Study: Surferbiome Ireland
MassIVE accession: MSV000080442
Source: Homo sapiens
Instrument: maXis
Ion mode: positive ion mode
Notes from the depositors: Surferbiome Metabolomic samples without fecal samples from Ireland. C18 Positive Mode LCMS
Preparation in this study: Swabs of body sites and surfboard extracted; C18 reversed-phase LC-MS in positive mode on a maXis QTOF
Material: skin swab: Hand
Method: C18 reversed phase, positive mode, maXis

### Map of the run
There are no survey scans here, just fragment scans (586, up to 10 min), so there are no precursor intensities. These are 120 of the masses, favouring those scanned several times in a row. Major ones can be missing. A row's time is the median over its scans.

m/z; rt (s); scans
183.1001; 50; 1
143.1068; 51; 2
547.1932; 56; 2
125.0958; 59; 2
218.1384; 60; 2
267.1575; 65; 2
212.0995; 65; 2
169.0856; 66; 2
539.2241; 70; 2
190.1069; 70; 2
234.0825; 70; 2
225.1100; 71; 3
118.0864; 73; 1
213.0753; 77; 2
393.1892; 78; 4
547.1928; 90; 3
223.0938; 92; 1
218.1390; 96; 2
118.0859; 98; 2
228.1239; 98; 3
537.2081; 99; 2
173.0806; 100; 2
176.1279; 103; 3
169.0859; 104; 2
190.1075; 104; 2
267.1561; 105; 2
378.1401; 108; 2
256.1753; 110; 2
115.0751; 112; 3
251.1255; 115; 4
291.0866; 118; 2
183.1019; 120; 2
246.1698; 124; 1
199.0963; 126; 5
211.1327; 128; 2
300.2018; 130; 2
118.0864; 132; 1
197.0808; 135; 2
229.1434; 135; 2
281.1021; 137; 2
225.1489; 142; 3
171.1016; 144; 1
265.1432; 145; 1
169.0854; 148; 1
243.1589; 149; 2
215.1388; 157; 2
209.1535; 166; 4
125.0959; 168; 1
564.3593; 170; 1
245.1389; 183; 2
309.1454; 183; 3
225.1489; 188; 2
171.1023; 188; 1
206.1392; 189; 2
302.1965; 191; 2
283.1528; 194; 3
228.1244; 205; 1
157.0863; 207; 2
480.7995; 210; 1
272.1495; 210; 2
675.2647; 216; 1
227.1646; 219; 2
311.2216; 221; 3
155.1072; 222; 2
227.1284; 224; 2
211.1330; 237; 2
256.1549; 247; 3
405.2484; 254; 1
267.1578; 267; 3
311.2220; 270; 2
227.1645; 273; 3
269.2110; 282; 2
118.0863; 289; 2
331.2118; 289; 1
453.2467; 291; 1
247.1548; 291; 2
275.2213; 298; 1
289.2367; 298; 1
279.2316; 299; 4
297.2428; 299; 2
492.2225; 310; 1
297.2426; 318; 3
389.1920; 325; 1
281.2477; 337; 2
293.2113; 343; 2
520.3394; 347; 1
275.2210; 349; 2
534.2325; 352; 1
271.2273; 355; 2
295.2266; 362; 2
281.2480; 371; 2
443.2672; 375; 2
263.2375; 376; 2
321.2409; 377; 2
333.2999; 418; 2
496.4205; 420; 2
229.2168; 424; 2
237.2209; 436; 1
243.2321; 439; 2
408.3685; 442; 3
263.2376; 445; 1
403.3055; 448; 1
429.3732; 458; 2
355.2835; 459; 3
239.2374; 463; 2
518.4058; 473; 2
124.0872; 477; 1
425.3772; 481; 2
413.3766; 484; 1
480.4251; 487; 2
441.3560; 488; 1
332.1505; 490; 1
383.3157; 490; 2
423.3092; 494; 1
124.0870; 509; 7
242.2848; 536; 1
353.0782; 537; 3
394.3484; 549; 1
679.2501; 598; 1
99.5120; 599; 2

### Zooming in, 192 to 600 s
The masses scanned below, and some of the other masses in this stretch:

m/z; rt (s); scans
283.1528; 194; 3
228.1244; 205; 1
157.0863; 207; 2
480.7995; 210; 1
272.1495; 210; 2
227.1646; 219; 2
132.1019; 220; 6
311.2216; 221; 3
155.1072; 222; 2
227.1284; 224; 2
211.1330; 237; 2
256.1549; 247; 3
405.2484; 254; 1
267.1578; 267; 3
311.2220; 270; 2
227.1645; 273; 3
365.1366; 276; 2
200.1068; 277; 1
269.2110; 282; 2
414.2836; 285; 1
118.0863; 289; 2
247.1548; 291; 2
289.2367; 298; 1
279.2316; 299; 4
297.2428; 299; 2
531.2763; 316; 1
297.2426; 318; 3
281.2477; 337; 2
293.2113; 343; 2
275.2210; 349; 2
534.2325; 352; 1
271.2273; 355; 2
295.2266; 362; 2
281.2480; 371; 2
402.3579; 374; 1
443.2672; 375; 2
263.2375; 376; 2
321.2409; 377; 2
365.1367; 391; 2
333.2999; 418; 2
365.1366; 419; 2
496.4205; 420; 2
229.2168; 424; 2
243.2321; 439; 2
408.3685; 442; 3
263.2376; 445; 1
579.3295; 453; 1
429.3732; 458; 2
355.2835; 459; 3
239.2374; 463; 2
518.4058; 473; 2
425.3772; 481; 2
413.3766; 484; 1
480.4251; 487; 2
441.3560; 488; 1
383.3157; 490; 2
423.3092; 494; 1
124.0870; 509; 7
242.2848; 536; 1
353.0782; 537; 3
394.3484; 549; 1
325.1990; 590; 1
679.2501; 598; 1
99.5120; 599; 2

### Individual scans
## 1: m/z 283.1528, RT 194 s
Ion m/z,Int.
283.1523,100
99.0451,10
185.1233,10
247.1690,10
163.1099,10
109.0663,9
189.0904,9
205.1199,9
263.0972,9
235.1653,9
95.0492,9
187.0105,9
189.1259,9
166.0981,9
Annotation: Tentative composition C15H23O5+. This scan alone may not settle the call.

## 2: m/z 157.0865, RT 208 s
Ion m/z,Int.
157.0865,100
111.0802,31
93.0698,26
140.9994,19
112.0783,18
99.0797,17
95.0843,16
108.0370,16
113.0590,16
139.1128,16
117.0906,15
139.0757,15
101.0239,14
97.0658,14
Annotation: Ion formula C8H13O3+; adduct and structure open.

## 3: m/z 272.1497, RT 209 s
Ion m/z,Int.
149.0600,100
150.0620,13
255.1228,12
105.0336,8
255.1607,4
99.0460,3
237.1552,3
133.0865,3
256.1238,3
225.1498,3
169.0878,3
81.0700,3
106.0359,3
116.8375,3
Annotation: Likely 2-[2-(2-hydroxyethoxy)ethoxy]ethyl benzoate, O=C(OCCOCCOCCO)c1ccccc1 (C13H18O5, [M+NH4]+). Confidence 0.71.
Possible structures for C13H18O5 [M+NH4]+ (probability):
2-[2-(2-hydroxyethoxy)ethoxy]ethyl benzoate, O=C(OCCOCCOCCO)c1ccccc1 (0.71)
something else (0.29)
Peaks:
255.1228 C13H19O5+ (NH3 lost)
149.0600 C9H9O2+
105.0336 C7H5O+ benzoyl

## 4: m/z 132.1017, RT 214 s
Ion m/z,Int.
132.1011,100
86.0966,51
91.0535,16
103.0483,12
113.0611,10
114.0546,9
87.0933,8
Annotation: Ion C6H14NO2+, likely [M+H]+ of C6H13NO2; structure open.

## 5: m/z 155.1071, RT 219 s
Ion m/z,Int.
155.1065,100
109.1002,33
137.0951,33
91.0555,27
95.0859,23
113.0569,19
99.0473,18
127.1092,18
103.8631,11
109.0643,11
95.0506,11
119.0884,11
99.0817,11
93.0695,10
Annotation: Ion formula C9H15O2+; adduct and structure open.

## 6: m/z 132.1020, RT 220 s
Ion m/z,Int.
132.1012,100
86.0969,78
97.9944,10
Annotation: [M+H]+ of C6H13NO2; a weak lead is Leucine, CC(C)CC(N)C(=O)O or something close to it. This scan alone may not settle the call. Confidence 0.57.
Peaks:
132.1012 C6H14NO2+ precursor
86.0969 C5H12N+ (CH2O2 lost)

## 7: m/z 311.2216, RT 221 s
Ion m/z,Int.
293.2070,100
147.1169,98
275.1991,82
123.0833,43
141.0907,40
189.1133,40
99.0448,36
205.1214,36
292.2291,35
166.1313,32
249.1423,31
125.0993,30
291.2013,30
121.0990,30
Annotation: Ion C18H31O4+, likely [M+H]+ of C18H30O4; structure open.

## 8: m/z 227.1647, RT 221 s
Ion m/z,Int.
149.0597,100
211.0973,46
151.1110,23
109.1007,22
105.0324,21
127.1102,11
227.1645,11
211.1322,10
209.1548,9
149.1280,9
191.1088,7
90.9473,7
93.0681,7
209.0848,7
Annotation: Tentative composition C13H23O3+. Some main peaks are unassigned, so the spectrum may be mixed.

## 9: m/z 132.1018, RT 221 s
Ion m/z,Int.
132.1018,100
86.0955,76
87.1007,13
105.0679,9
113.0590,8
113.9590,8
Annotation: [M+H]+ of C6H13NO2; a weak lead is Leucine, CC(C)CC(N)C(=O)O or something close to it. Confidence 0.61.
Peaks:
132.1018 C6H14NO2+ precursor
86.0955 C5H12N+ (CH2O2 lost)

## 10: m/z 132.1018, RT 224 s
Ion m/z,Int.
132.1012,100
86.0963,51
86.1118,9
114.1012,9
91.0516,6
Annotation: Ion C6H14NO2+, likely [M+H]+ of C6H13NO2; structure open. Confidence 0.83. Class: Carboxylic acids and derivatives.
Possible structures for C6H13NO2 [M+H]+ (probability):
Leucine, CC(C)CC(N)C(=O)O (0.32)
Isoleucine, CCC(C)C(N)C(=O)O (0.07)
something else (0.61)
Peaks:
132.1012 C6H14NO2+ precursor
86.0963 C5H12N+ (CH2O2 lost)

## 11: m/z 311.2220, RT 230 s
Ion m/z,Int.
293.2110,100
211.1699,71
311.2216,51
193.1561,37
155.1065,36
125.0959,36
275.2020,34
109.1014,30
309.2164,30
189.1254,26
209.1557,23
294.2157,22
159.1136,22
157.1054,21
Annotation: Ion formula C18H31O4+; adduct and structure open. This scan alone may not settle the call.

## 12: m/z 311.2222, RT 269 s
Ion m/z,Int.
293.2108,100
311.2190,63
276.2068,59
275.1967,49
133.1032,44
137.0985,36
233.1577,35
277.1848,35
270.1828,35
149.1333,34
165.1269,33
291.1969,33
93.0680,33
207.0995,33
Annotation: Neutral losses: H2O to 293.2108. By mass alone: 149.1333 C11H17+. No formula scored well. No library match.

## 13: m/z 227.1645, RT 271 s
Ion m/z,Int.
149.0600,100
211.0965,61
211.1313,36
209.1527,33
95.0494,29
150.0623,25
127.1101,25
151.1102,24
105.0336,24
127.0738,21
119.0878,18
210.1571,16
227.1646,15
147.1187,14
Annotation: Tentative composition C13H23O3+. Some main peaks are unassigned, so the spectrum may be mixed.

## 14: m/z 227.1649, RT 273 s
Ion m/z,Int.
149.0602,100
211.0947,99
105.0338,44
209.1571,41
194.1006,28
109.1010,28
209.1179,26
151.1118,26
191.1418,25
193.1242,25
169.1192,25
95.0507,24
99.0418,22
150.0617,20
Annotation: Tentative composition C13H23O3+. Some main peaks are unassigned, so the spectrum may be mixed.

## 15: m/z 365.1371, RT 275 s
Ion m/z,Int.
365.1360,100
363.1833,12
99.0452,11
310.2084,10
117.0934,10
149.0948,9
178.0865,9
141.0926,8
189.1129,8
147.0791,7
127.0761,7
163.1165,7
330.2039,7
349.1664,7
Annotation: Tentative composition C20H22NaO5+. Another ion of the same compound would help confirm this.

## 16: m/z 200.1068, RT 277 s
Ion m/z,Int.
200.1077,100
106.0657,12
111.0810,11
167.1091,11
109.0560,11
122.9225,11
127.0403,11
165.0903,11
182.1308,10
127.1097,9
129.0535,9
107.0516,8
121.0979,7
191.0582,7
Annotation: Ion formula C13H14NO+; adduct and structure open. This scan alone may not settle the call.

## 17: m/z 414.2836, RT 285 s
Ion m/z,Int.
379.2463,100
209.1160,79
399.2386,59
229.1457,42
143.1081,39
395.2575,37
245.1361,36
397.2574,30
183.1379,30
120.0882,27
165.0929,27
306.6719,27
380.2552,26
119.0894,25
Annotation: Neutral losses: NH3 to 397.2574, H2O + NH3 to 379.2463. No formula scored well. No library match.

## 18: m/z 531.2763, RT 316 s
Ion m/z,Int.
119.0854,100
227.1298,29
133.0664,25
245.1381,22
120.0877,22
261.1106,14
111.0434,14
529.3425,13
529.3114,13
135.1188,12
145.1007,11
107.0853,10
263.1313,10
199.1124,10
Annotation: By mass alone: 145.1007 C11H13+, 119.0854 C9H11+, 107.0853 C8H11+. No formula scored well. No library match.

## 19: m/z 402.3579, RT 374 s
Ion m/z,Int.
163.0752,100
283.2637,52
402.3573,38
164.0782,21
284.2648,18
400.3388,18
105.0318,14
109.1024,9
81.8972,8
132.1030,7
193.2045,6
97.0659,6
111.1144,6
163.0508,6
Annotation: Tentative composition C23H48NO4+.

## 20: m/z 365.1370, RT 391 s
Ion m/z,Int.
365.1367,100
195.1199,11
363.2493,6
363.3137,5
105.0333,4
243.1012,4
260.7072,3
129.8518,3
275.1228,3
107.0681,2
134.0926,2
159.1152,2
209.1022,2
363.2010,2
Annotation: Ion formula C20H22NaO5+; adduct and structure open. Another ion of the same compound would help confirm this.

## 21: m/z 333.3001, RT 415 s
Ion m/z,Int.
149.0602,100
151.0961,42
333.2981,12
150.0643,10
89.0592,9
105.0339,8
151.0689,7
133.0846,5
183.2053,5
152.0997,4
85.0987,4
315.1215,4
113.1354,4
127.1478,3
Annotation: Ion formula C19H41O4+; adduct and structure open. This scan alone may not settle the call.

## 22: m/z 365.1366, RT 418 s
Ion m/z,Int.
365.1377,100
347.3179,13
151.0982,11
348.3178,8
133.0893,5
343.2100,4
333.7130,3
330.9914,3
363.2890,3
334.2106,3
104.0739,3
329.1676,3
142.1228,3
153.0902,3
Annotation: Tentative composition C20H22NaO5+. Another ion of the same compound would help confirm this.

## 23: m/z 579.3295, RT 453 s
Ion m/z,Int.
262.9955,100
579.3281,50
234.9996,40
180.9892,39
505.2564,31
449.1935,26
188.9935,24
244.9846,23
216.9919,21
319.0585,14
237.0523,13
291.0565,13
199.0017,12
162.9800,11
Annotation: Tentative composition C28H52O10P+. Confidence 0.67.
Peaks:
579.3281 C28H52O10P+ precursor
505.2564 C24H42O9P+ (C4H10O lost)
449.1935 C20H34O9P+
262.9955 C8H8O8P+
244.9846 C8H6O7P+
237.0523 C8H14O6P+
234.9996 C7H8O7P+
180.9892 C4H6O6P+
162.9800 C4H4O5P+

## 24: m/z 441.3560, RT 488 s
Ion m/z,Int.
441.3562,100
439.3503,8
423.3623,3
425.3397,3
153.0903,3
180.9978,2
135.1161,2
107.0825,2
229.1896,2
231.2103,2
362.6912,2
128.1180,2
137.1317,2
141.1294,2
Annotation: Tentative composition C24H50NaO5+. Another ion of the same compound would help confirm this.

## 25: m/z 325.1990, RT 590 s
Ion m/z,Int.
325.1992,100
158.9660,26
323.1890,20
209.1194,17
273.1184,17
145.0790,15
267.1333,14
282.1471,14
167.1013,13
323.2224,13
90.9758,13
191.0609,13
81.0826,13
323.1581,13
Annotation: No formula scored well. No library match.

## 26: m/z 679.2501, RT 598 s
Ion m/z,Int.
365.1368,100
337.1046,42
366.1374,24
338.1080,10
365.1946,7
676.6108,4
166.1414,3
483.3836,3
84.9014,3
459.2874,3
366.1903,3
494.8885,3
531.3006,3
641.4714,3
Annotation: No formula scored well. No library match.

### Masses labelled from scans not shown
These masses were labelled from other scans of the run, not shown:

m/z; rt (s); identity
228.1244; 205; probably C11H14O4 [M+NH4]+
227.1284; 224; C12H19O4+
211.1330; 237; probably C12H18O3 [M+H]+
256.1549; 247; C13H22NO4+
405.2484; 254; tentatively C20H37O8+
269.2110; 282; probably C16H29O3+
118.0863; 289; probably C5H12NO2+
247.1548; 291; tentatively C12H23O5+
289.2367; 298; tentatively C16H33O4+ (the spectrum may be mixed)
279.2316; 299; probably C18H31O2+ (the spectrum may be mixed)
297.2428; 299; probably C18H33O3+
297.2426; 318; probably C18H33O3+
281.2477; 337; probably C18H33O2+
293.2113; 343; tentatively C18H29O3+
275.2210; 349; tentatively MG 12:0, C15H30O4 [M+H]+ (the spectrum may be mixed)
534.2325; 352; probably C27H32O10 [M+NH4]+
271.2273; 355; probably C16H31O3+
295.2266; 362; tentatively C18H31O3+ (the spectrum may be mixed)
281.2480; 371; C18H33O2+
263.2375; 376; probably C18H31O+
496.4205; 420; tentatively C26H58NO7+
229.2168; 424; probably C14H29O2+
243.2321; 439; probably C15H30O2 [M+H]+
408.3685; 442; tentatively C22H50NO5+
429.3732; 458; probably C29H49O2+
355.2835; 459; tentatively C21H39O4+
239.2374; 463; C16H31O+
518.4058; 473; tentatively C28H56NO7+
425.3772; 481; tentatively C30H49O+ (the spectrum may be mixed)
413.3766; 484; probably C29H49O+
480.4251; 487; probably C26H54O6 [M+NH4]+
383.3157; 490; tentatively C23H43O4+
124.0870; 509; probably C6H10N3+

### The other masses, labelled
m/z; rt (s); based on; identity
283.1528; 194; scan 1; tentatively C15H23O5+
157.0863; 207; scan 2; probably C8H13O3+
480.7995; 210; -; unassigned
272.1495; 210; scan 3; likely 2-[2-(2-hydroxyethoxy)ethoxy]ethyl benzoate, C13H18O5 [M+NH4]+, usually a lab contaminant
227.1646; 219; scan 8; tentatively C13H23O3+ (the spectrum may be mixed)
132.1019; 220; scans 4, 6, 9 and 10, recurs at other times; tentatively Leucine or an isomer, C6H13NO2 [M+H]+ (perhaps background, or a peak's tail)
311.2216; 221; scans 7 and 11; probably C18H30O4 [M+H]+
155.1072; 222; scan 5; probably C9H15O2+
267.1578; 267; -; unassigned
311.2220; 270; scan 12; unassigned
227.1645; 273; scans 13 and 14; tentatively C13H23O3+ (the spectrum may be mixed)
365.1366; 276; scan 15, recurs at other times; tentatively C20H22NaO5+ (perhaps background, or a peak's tail)
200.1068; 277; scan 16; probably C13H14NO+
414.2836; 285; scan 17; unassigned
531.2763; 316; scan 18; unassigned
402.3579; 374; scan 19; tentatively C23H48NO4+
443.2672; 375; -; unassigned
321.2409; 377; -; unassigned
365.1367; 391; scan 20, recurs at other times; probably C20H22NaO5+ (perhaps background, or a peak's tail)
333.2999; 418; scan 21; probably C19H41O4+
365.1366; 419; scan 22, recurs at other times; tentatively C20H22NaO5+ (perhaps background, or a peak's tail)
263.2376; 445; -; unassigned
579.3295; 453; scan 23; tentatively C28H52O10P+
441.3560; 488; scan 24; tentatively C24H50NaO5+
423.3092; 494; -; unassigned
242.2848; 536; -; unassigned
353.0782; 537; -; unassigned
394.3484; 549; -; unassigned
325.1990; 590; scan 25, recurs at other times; unassigned (perhaps background, or a peak's tail)
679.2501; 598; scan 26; unassigned
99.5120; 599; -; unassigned